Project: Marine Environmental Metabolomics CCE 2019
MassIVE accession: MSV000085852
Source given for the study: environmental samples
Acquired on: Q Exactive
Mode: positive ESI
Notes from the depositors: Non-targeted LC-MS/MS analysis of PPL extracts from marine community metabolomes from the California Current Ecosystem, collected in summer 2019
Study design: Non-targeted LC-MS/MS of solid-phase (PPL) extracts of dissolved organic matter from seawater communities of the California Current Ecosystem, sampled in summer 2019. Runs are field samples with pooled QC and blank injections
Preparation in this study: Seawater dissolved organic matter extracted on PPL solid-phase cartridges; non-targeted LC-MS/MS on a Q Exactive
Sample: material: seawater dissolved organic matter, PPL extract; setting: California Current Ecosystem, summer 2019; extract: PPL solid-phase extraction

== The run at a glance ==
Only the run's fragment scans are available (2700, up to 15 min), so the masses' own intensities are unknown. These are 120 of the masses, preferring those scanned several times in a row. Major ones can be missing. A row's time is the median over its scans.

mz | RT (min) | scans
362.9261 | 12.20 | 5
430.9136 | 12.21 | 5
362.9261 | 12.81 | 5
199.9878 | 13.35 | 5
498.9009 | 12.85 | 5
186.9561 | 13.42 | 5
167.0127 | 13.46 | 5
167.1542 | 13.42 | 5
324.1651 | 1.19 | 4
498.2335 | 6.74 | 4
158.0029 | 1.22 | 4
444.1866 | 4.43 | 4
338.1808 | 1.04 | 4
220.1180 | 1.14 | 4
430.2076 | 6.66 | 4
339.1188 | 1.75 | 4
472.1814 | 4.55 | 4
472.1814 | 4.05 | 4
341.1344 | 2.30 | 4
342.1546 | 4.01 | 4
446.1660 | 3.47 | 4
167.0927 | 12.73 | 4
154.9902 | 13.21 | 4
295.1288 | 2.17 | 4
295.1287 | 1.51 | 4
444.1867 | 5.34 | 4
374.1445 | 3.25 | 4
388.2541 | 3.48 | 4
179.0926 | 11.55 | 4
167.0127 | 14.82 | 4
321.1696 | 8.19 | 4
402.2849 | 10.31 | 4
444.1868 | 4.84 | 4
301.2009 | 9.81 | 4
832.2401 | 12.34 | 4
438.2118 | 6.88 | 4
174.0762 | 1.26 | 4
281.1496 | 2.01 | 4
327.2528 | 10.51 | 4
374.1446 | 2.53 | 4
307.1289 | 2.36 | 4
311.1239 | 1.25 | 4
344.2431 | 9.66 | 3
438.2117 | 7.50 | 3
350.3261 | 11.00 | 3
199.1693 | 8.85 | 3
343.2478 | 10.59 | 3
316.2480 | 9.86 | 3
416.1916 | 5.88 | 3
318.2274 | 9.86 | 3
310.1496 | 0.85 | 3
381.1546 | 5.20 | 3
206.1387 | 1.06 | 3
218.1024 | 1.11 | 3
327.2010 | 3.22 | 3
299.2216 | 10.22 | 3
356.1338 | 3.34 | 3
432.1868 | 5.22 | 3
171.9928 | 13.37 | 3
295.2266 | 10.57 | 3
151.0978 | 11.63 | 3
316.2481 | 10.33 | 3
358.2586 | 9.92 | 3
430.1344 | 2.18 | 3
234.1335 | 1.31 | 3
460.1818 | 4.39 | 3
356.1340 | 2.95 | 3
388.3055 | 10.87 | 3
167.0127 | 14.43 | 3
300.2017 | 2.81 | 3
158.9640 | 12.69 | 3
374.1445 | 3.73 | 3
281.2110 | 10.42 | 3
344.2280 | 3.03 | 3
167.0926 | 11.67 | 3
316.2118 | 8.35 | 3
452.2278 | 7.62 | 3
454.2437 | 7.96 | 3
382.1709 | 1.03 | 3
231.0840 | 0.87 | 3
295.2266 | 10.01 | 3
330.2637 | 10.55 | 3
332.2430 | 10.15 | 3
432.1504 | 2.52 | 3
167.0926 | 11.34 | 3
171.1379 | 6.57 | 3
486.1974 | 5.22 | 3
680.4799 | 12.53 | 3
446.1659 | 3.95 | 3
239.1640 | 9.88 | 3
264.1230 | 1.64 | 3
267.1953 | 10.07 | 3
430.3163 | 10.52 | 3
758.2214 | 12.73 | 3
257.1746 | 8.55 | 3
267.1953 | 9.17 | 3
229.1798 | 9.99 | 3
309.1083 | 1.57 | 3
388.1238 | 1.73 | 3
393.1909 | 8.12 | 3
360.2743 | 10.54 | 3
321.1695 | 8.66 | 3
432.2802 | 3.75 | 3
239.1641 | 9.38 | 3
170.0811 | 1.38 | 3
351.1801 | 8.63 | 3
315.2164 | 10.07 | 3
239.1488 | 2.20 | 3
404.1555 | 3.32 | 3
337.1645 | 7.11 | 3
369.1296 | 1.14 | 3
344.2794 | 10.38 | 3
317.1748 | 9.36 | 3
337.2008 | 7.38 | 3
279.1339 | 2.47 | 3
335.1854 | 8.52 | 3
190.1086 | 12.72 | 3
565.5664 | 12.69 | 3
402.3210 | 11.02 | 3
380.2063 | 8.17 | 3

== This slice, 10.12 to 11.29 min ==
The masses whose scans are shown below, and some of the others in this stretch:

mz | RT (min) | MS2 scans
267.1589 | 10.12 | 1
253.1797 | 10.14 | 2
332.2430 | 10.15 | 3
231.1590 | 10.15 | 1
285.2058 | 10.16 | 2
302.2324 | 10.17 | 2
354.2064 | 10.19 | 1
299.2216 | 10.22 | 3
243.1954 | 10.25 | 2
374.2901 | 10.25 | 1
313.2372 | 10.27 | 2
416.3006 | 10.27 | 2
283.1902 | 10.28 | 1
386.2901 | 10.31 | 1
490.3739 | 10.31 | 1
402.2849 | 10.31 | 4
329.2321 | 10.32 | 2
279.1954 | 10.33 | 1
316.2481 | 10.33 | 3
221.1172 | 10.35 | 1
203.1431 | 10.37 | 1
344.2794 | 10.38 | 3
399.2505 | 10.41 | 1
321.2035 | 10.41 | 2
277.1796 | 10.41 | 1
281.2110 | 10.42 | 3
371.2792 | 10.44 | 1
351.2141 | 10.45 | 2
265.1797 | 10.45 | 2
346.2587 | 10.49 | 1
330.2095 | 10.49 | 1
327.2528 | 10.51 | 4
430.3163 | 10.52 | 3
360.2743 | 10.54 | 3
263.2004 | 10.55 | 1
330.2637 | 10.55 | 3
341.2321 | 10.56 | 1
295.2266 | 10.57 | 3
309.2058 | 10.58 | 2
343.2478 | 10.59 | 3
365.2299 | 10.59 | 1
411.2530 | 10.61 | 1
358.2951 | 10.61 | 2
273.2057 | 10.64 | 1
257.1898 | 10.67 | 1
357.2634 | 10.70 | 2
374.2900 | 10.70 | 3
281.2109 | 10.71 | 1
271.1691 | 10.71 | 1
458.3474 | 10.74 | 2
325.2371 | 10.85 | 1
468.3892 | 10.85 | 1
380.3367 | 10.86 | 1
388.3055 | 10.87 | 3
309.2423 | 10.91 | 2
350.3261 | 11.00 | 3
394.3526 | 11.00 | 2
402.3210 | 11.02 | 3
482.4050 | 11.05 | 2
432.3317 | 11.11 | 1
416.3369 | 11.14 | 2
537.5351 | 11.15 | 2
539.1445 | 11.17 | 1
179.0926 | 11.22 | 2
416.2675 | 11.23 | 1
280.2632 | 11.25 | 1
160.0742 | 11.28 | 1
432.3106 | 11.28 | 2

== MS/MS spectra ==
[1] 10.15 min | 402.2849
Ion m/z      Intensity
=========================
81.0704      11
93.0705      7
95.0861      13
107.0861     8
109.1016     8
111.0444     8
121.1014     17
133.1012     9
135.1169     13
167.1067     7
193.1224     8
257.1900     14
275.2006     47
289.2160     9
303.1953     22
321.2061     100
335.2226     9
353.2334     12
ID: Ion C21H40NO6+, likely [M+NH4]+ of C21H36O6; structure open.
Peak assignments:
- 353.2334: C20H33O5+
- 335.2226: C20H31O4+
- 275.2006: C18H27O2+
- 257.1900: C18H25O+
- 193.1224: C12H17O2+
- 167.1067: C10H15O2+
- 135.1169: C10H15+
- 133.1012: C10H13+
- 121.1014: C9H13+
- 111.0444: C6H7O2+
- 109.1016: C8H13+
- 107.0861: C8H11+
- 95.0861: C7H11+
- 93.0705: C7H9+
- 81.0704: C6H9+

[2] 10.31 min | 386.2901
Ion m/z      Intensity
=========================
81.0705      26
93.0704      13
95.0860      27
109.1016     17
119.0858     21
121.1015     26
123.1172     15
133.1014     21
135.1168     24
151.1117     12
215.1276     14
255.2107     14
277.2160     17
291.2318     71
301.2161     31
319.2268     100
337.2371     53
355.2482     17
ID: Ion C21H40NO5+, likely [M+NH4]+ of C21H36O5; structure open.
Peak assignments:
- 355.2482: C20H35O5+ (loss of CH5N)
- 255.2107: C19H27+
- 215.1276: C11H19O4+
- 151.1117: C10H15O+
- 135.1168: C10H15+
- 133.1014: C10H13+
- 123.1172: C9H15+
- 121.1015: C9H13+
- 119.0858: C9H11+
- 109.1016: C8H13+
- 95.0860: C7H11+
- 93.0704: C7H9+
- 81.0705: C6H9+

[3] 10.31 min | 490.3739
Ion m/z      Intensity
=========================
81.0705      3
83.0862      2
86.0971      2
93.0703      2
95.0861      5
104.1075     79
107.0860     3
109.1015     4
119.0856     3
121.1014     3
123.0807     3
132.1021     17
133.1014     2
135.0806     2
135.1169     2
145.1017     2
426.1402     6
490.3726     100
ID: Formula candidates: C26H52NO7+ 0.82. If C26H52NO7+: peaks explained: 121.1014 C9H13+, 119.0856 C9H11+, 109.1015 C8H13+, 95.0861 C7H11+.

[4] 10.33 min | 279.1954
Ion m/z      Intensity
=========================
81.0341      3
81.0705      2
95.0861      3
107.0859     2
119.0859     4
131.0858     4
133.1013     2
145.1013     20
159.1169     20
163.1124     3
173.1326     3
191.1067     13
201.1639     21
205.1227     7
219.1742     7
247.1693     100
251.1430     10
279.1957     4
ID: Ion formula C17H27O3+; adduct and structure open.
Peak assignments:
- 279.1957: C17H27O3+ (precursor)
- 247.1693: C16H23O2+ (loss of CH4O)
- 219.1742: C15H23O+ (loss of C2H4O2)
- 205.1227: C13H17O2+ (loss of C4H10O)
- 201.1639: C15H21+ (loss of C2H6O3)
- 191.1067: C12H15O2+ (loss of C5H12O)
- 159.1169: C12H15+
- 145.1013: C11H13+
- 131.0858: C10H11+

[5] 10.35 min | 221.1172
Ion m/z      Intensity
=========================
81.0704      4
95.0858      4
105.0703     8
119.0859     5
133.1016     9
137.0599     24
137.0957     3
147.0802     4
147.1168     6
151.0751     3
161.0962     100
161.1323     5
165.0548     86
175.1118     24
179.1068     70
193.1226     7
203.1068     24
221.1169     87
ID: Ion C13H17O3+, likely [M+H]+ of C13H16O3; structure open.
Peak assignments:
- 221.1169: C13H17O3+ (precursor)
- 203.1068: C13H15O2+ (loss of H2O)
- 193.1226: C12H17O2+ (loss of CO)
- 179.1068: C11H15O2+ (loss of C2H2O)
- 175.1118: C12H15O+ (loss of CH2O2)
- 165.0548: C9H9O3+ (loss of C4H8)
- 161.0962: C11H13O+ (loss of C2H4O2)
- 147.1168: C11H15+ (loss of C2H2O3)
- 137.0599: C8H9O2+ (loss of C5H8O)
- 133.1016: C10H13+ (loss of C3H4O3)
- 119.0859: C9H11+
- 105.0703: C8H9+
- 95.0858: C7H11+
Ranked candidates for C13H16O3 [M+H]+:
- CC(=O)C=CC12OC1(C)C=CC(=O)C2(C)C, p=0.15
- 7-tert-butyl-1-oxaspiro[4.5]deca-6,9-diene-2,8-dione, CC(C)(C)C1=CC2(C=CC1=O)CCC(=O)O2, p=0.05
- something else, p=0.80

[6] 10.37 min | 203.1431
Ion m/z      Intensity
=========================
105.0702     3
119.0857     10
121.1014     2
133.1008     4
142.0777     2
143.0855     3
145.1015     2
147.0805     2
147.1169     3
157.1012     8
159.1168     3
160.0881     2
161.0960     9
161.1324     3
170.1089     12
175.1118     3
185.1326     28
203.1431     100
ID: Ion formula C14H19O+; adduct and structure open.
Peak assignments:
- 203.1431: C14H19O+ (precursor)
- 185.1326: C14H17+ (loss of H2O)
- 175.1118: C12H15O+ (loss of C2H4)
- 170.1089: C13H14+•
- 161.1324: C12H17+ (loss of C2H2O)
- 161.0960: C11H13O+ (loss of C3H6)
- 159.1168: C12H15+ (loss of C2H4O)
- 157.1012: C12H13+ (loss of C2H6O)
- 147.1169: C11H15+ (loss of C3H4O)
- 147.0805: C10H11O+ (loss of C4H8)
- 145.1015: C11H13+ (loss of C3H6O)
- 143.0855: C11H11+ (loss of C3H8O)
- 133.1008: C10H13+ (loss of C4H6O)
- 121.1014: C9H13+ (loss of C5H6O)
- 119.0857: C9H11+ (loss of C5H8O)
- 105.0702: C8H9+ (loss of C6H10O)

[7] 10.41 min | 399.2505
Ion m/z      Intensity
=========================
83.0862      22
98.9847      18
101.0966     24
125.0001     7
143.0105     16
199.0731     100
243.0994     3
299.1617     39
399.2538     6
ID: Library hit: Tri(butoxyethyl)phosphate; C18H39O7P; [M+H]+; CCCCOCCOP(=O)(OCCOCCCC)OCCOCCCC.
Peak assignments:
- 399.2538: C18H40O7P+ (precursor)
- 243.0994: C8H20O6P+
- 199.0731: C6H16O5P+
- 143.0105: C2H8O5P+
- 125.0001: C2H6O4P+
- 101.0966: C6H13O+ (piece *CCOCCCC)
- 98.9847: H4O4P+
- 83.0862: C6H11+

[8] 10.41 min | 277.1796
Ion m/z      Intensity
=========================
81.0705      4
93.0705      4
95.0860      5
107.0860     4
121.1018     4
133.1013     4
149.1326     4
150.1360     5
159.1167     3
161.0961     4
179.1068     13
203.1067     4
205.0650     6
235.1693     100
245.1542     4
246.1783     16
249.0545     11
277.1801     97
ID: Ion formula C17H25O3+; adduct and structure open.
Peak assignments:
- 277.1801: C17H25O3+ (precursor)
- 235.1693: C15H23O2+ (loss of C2H2O)
- 179.1068: C11H15O2+ (loss of C6H10O)
- 161.0961: C11H13O+
- 149.1326: C11H17+
- 121.1018: C9H13+
- 107.0860: C8H11+
- 95.0860: C7H11+
- 93.0705: C7H9+
- 81.0705: C6H9+

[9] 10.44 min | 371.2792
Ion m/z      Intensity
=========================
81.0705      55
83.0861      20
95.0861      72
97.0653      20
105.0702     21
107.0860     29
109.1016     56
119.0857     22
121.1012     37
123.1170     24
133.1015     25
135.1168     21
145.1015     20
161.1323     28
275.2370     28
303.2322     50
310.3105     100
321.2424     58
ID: Ion C21H39O5+, likely [M+H]+ of C21H38O5; structure open.
Peak assignments:
- 303.2322: C20H31O2+
- 275.2370: C19H31O+
- 161.1323: C12H17+
- 145.1015: C11H13+
- 135.1168: C10H15+
- 133.1015: C10H13+
- 123.1170: C9H15+
- 121.1012: C9H13+
- 119.0857: C9H11+
- 109.1016: C8H13+
- 107.0860: C8H11+
- 105.0702: C8H9+
- 97.0653: C6H9O+
- 95.0861: C7H11+
- 83.0861: C6H11+
- 81.0705: C6H9+

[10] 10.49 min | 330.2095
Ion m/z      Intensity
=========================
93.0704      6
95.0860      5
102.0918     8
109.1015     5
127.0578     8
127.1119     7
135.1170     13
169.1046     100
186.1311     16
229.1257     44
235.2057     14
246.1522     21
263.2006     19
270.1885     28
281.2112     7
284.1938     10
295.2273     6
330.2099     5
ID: Ion C17H32NO3S+, likely [M+H]+ of C17H31NO3S; structure open.
Peak assignments:
- 330.2099: C17H32NO3S+ (precursor)
- 281.2112: C17H29O3+ (loss of H3NS)
- 263.2006: C17H27O2+
- 246.1522: C12H24NO2S+ (loss of C5H8O)
- 235.2057: C16H27O+ (loss of CH5NO2S)
- 229.1257: C12H21O2S+
- 186.1311: C10H20NS+
- 169.1046: C10H17S+
- 135.1170: C10H15+
- 127.1119: C8H15O+
- 127.0578: C7H11S+
- 109.1015: C8H13+
- 102.0918: C5H12NO+
- 95.0860: C7H11+
- 93.0704: C7H9+

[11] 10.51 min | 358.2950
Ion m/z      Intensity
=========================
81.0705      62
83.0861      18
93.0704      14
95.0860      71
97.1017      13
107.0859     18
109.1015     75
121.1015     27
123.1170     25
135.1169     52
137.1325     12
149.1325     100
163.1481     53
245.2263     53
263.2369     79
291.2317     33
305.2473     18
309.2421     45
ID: Ion C20H40NO4+, likely [M+NH4]+ of C20H36O4; structure open.
Peak assignments:
- 263.2369: C18H31O+
- 245.2263: C18H29+
- 163.1481: C12H19+
- 149.1325: C11H17+
- 137.1325: C10H17+
- 135.1169: C10H15+
- 123.1170: C9H15+
- 121.1015: C9H13+
- 109.1015: C8H13+
- 107.0859: C8H11+
- 97.1017: C7H13+
- 95.0860: C7H11+
- 93.0704: C7H9+
- 83.0861: C6H11+
- 81.0705: C6H9+

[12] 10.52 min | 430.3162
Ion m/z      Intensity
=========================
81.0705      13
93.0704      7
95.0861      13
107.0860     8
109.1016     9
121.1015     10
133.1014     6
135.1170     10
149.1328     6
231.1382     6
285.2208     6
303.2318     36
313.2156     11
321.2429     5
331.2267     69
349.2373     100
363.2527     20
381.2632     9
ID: Ion C23H44NO6+, likely [M+NH4]+ of C23H40O6; structure open.

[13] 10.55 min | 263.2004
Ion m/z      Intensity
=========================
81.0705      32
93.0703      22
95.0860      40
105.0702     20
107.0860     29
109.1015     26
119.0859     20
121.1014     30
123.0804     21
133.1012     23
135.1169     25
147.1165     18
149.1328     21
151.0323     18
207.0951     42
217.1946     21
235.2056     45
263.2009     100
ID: Ion formula C17H27O2+; adduct and structure open.
Peak assignments:
- 263.2009: C17H27O2+ (precursor)
- 235.2056: C16H27O+ (loss of CO)
- 149.1328: C11H17+
- 147.1165: C11H15+
- 135.1169: C10H15+
- 133.1012: C10H13+
- 123.0804: C8H11O+
- 121.1014: C9H13+
- 119.0859: C9H11+
- 109.1015: C8H13+
- 107.0860: C8H11+
- 105.0702: C8H9+
- 95.0860: C7H11+
- 93.0703: C7H9+
- 81.0705: C6H9+

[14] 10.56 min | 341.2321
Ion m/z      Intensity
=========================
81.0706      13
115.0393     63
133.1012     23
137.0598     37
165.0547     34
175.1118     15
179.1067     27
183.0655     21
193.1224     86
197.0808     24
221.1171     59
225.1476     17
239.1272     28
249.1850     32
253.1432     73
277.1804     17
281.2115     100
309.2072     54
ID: Ion C19H33O5+, likely [M+H]+ of C19H32O5; structure open.
Peak assignments:
- 309.2072: C18H29O4+ (loss of CH4O)
- 281.2115: C17H29O3+ (loss of C2H4O2)
- 277.1804: C17H25O3+
- 249.1850: C16H25O2+ (loss of C3H8O3)
- 197.0808: C10H13O4+
- 193.1224: C12H17O2+
- 183.0655: C9H11O4+
- 179.1067: C11H15O2+
- 175.1118: C12H15O+
- 165.0547: C9H9O3+
- 137.0598: C8H9O2+
- 133.1012: C10H13+
- 115.0393: C5H7O3+
- 81.0706: C6H9+

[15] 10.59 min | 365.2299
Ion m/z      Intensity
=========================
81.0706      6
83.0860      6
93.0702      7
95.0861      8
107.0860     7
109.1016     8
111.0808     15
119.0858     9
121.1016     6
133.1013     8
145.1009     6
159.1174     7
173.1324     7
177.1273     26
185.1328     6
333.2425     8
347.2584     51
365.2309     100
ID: Tentative composition C19H34NaO5+. Another ion of the same compound would help confirm this.
Peak assignments:
- 365.2309: C19H34NaO5+ (precursor)
- 185.1328: C14H17+
- 177.1273: C12H17O+
- 173.1324: C13H17+
- 159.1174: C12H15+
- 145.1009: C11H13+
- 133.1013: C10H13+
- 121.1016: C9H13+
- 119.0858: C9H11+
- 111.0808: C7H11O+
- 109.1016: C8H13+
- 107.0860: C8H11+
- 95.0861: C7H11+
- 93.0702: C7H9+
- 83.0860: C6H11+
- 81.0706: C6H9+

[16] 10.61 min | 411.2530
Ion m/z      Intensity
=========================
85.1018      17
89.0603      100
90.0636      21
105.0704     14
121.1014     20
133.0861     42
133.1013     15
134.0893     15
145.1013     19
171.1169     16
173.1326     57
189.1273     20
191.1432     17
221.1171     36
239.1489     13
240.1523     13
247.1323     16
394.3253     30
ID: Ion formula C26H35O4+; adduct and structure open.
Peak assignments:
- 240.1523: C17H20O+•
- 221.1171: C13H17O3+
- 191.1432: C13H19O+
- 189.1273: C13H17O+
- 173.1326: C13H17+
- 171.1169: C13H15+
- 145.1013: C11H13+
- 133.1013: C10H13+
- 121.1014: C9H13+
- 105.0704: C8H9+
- 85.1018: C6H13+

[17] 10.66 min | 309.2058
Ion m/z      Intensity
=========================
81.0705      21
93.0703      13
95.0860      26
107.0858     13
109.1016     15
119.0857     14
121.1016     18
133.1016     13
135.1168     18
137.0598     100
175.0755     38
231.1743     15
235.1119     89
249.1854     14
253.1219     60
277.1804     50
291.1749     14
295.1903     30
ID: Ion formula C18H29O4+; adduct and structure open.
Peak assignments:
- 277.1804: C17H25O3+ (loss of CH4O)
- 249.1854: C16H25O2+ (loss of C2H4O2)
- 231.1743: C16H23O+ (loss of C2H6O3)
- 137.0598: C8H9O2+
- 135.1168: C10H15+
- 133.1016: C10H13+
- 121.1016: C9H13+
- 119.0857: C9H11+
- 109.1016: C8H13+
- 107.0858: C8H11+
- 95.0860: C7H11+
- 93.0703: C7H9+
- 81.0705: C6H9+

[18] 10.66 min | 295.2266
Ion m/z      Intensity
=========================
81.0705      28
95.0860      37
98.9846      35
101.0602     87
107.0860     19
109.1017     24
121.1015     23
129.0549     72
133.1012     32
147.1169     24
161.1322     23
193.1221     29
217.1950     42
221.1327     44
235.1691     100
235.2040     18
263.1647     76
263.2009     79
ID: Ion formula C18H31O3+; adduct and structure open.
Peak assignments:
- 263.2009: C17H27O2+ (loss of CH4O)
- 235.1691: C15H23O2+ (loss of C3H8O)
- 217.1950: C16H25+ (loss of C2H6O3)
- 193.1221: C12H17O2+
- 161.1322: C12H17+
- 147.1169: C11H15+
- 133.1012: C10H13+
- 129.0549: C6H9O3+
- 121.1015: C9H13+
- 109.1017: C8H13+
- 107.0860: C8H11+
- 101.0602: C5H9O2+
- 95.0860: C7H11+
- 81.0705: C6H9+

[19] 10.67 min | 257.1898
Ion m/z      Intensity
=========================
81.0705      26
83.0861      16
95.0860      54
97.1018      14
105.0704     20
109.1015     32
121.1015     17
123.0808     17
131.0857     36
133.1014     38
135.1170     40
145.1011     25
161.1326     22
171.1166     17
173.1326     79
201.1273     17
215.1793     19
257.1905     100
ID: Ion formula C18H25O+; adduct and structure open.
Peak assignments:
- 257.1905: C18H25O+ (precursor)
- 215.1793: C16H23+ (loss of C2H2O)
- 201.1273: C14H17O+ (loss of C4H8)
- 173.1326: C13H17+ (loss of C5H8O)
- 171.1166: C13H15+ (loss of C5H10O)
- 161.1326: C12H17+ (loss of C6H8O)
- 145.1011: C11H13+
- 135.1170: C10H15+
- 133.1014: C10H13+
- 131.0857: C10H11+
- 123.0808: C8H11O+
- 121.1015: C9H13+
- 109.1015: C8H13+
- 105.0704: C8H9+
- 97.1018: C7H13+
- 95.0860: C7H11+
- 83.0861: C6H11+
- 81.0705: C6H9+

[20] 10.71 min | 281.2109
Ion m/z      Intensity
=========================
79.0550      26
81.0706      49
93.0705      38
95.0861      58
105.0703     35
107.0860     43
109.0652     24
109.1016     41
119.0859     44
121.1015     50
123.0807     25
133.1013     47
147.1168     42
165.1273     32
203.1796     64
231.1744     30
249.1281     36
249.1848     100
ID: Ion formula C17H29O3+; adduct and structure open. Likely class: Fatty Acyls.
Peak assignments:
- 249.1848: C16H25O2+ (loss of CH4O)
- 231.1744: C16H23O+
- 203.1796: C15H23+ (loss of C2H6O3)
- 165.1273: C11H17O+
- 147.1168: C11H15+
- 133.1013: C10H13+
- 123.0807: C8H11O+
- 121.1015: C9H13+
- 119.0859: C9H11+
- 109.1016: C8H13+
- 109.0652: C7H9O+
- 107.0860: C8H11+
- 105.0703: C8H9+
- 95.0861: C7H11+
- 93.0705: C7H9+
- 81.0706: C6H9+
- 79.0550: C6H7+

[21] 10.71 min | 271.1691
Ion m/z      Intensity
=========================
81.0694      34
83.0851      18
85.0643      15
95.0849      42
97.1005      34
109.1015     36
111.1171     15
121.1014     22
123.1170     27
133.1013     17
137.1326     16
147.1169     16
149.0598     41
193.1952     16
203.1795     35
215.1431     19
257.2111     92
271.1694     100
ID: Ion formula C18H23O2+; adduct and structure open.
Peak assignments:
- 271.1694: C18H23O2+ (precursor)
- 215.1431: C15H19O+ (loss of C3H4O)
- 149.0598: C9H9O2+
- 147.1169: C11H15+
- 137.1326: C10H17+
- 133.1013: C10H13+
- 123.1170: C9H15+
- 121.1014: C9H13+
- 111.1171: C8H15+
- 109.1015: C8H13+
- 95.0849: C7H11+
- 85.0643: C5H9O+
- 83.0851: C6H11+
- 81.0694: C6H9+

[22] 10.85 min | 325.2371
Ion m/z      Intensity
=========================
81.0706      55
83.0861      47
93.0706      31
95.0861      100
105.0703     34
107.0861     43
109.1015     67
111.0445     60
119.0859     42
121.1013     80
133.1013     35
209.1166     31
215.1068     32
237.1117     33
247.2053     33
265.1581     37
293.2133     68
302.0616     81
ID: Ion C19H33O4+, likely [M+H]+ of C19H32O4; structure open.
Peak assignments:
- 133.1013: C10H13+
- 121.1013: C9H13+
- 119.0859: C9H11+
- 111.0445: C6H7O2+
- 109.1015: C8H13+
- 107.0861: C8H11+
- 105.0703: C8H9+
- 95.0861: C7H11+
- 93.0706: C7H9+
- 83.0861: C6H11+
- 81.0706: C6H9+
Ranked candidates for C19H32O4 [M+H]+:
- Protolichesterinic acid, C=C1C(=O)OC(CCCCCCCCCCCCC)C1C(=O)O, p=0.10
- something else, p=0.90

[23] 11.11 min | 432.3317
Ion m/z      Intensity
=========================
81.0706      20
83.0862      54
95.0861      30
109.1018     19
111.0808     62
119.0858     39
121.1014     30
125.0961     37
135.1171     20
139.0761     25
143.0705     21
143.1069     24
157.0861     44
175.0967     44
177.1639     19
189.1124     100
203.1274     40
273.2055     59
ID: Ion C23H46NO6+, likely [M+NH4]+ of C23H42O6; structure open.
Peak assignments:
- 189.1124: C9H17O4+
- 177.1639: C13H21+
- 175.0967: C8H15O4+
- 157.0861: C8H13O3+
- 143.1069: C8H15O2+
- 143.0705: C7H11O3+
- 139.0761: C8H11O2+
- 135.1171: C10H15+
- 125.0961: C8H13O+
- 121.1014: C9H13+
- 119.0858: C9H11+
- 111.0808: C7H11O+
- 109.1018: C8H13+
- 95.0861: C7H11+
- 83.0862: C6H11+
- 81.0706: C6H9+

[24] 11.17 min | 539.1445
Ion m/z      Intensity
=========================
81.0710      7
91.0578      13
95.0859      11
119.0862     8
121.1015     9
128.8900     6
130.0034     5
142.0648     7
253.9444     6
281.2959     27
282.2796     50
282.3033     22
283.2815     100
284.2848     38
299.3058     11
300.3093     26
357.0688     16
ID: Fragments with one fitting formula: 121.1015 C9H13+, 119.0862 C9H11+, 95.0859 C7H11+.

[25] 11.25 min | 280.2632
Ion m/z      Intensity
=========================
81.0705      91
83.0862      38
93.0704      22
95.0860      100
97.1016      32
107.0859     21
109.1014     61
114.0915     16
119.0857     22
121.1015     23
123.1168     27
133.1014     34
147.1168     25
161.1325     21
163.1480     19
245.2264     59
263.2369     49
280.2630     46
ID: Probably FA 18:2 amide, C18H33NO, as [M+H]+.
Peak assignments:
- 280.2630: C18H34NO+ (precursor)
- 263.2369: C18H31O+ (loss of NH3)
- 245.2264: C18H29+ (loss of H2O + NH3)
- 163.1480: C12H19+
- 147.1168: C11H15+
- 133.1014: C10H13+
- 123.1168: C9H15+
- 121.1015: C9H13+
- 119.0857: C9H11+
- 114.0915: C6H12NO+
- 109.1014: C8H13+
- 107.0859: C8H11+
- 97.1016: C7H13+
- 95.0860: C7H11+
- 93.0704: C7H9+
- 83.0862: C6H11+
- 81.0705: C6H9+

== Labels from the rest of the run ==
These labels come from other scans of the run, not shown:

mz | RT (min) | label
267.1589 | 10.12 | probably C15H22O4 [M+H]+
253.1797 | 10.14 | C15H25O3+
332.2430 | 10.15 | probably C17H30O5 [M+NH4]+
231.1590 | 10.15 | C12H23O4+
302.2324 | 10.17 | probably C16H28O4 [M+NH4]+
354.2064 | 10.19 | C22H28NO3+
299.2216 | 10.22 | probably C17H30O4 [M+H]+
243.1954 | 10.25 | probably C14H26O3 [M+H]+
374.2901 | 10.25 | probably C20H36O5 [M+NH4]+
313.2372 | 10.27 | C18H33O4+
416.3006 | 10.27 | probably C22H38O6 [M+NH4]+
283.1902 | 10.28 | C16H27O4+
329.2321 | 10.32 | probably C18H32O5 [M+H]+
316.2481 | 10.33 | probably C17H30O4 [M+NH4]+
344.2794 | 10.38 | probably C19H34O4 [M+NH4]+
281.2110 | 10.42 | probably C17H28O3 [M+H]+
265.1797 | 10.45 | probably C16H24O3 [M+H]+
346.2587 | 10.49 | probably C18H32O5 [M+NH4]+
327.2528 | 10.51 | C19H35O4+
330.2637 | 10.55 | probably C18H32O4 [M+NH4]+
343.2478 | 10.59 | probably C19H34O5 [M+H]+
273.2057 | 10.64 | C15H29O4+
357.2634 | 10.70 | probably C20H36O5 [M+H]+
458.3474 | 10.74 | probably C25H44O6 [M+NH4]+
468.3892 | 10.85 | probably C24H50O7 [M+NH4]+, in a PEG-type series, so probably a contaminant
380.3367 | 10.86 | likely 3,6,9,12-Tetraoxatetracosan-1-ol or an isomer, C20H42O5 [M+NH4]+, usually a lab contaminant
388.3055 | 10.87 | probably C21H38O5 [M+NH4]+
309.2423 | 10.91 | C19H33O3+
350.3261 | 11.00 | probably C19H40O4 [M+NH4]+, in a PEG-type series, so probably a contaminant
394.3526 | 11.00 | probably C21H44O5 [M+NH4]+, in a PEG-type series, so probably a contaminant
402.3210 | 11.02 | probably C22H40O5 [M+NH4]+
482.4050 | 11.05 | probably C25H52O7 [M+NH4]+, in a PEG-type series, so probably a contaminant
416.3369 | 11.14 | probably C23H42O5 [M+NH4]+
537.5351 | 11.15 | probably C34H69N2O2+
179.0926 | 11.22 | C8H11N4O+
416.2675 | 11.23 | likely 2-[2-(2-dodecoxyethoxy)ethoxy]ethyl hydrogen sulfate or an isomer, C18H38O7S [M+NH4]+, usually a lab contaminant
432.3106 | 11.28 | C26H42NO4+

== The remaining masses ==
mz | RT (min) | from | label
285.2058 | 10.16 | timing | probably [M+H]+ of the molecule that gives 302.2324 (C16H28O4)
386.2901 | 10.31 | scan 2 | probably C21H36O5 [M+NH4]+
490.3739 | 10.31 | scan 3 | unlabelled
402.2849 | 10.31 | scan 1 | probably C21H36O6 [M+NH4]+
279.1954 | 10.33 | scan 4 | C17H27O3+
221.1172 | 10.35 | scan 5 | probably C13H16O3 [M+H]+
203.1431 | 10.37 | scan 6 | C14H19O+
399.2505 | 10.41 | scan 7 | putatively Tri(butoxyethyl)phosphate, C18H39O7P [M+H]+, usually a lab contaminant
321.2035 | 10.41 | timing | probably [M+Na]+ of the molecule that gives 316.2481 (C17H30O4)
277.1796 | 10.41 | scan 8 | C17H25O3+
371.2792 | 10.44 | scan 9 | probably C21H38O5 [M+H]+
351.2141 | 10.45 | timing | probably [M+Na]+ of the molecule that gives 346.2587 (C18H32O5)
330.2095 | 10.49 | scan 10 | probably C17H31NO3S [M+H]+
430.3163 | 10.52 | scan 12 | probably C23H40O6 [M+NH4]+
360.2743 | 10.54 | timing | probably [M+NH4]+ of the molecule that gives 343.2478 (C19H34O5)
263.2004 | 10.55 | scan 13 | C17H27O2+
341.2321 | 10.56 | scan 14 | probably C19H32O5 [M+H]+
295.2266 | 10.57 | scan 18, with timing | probably [M+H-H2O]+ of the molecule that gives 330.2637 (C18H32O4)
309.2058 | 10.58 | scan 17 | C18H29O4+
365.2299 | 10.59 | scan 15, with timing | probably [M+Na]+ of the molecule that gives 343.2478 (C19H34O5)
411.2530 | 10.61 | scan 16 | C26H35O4+
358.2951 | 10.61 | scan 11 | probably C20H36O4 [M+NH4]+
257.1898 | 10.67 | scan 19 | C18H25O+
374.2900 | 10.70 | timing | probably [M+NH4]+ of the molecule that gives 357.2634 (C20H36O5)
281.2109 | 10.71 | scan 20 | C17H29O3+
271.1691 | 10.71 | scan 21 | C18H23O2+
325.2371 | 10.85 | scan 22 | probably C19H32O4 [M+H]+
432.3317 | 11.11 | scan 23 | probably C23H42O6 [M+NH4]+
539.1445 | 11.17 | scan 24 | unlabelled
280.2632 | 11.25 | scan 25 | likely FA 18:2 amide, C18H33NO [M+H]+
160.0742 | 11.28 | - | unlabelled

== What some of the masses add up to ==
- At 10.17 min, 2 masses probably come from one molecule, C16H28O4: 302.2324 [M+NH4]+ and 285.2058 [M+H]+.
- At 10.33 min, 2 masses probably come from one molecule, C17H30O4: 316.2481 [M+NH4]+ and 321.2035 [M+Na]+.
- At 10.49 min, 2 masses probably come from one molecule, C18H32O5: 346.2587 [M+NH4]+ and 351.2141 [M+Na]+.
- At 10.55 min, 2 masses probably come from one molecule, C18H32O4: 330.2637 [M+NH4]+ and 295.2266 [M+H-H2O]+.
- At 10.59 min, 3 masses probably come from one molecule, C19H34O5: 343.2478 [M+H]+, 365.2299 [M+Na]+ and 360.2743 [M+NH4]+.
- At 10.70 min, 2 masses probably come from one molecule, C20H36O5: 357.2634 [M+H]+ and 374.2900 [M+NH4]+.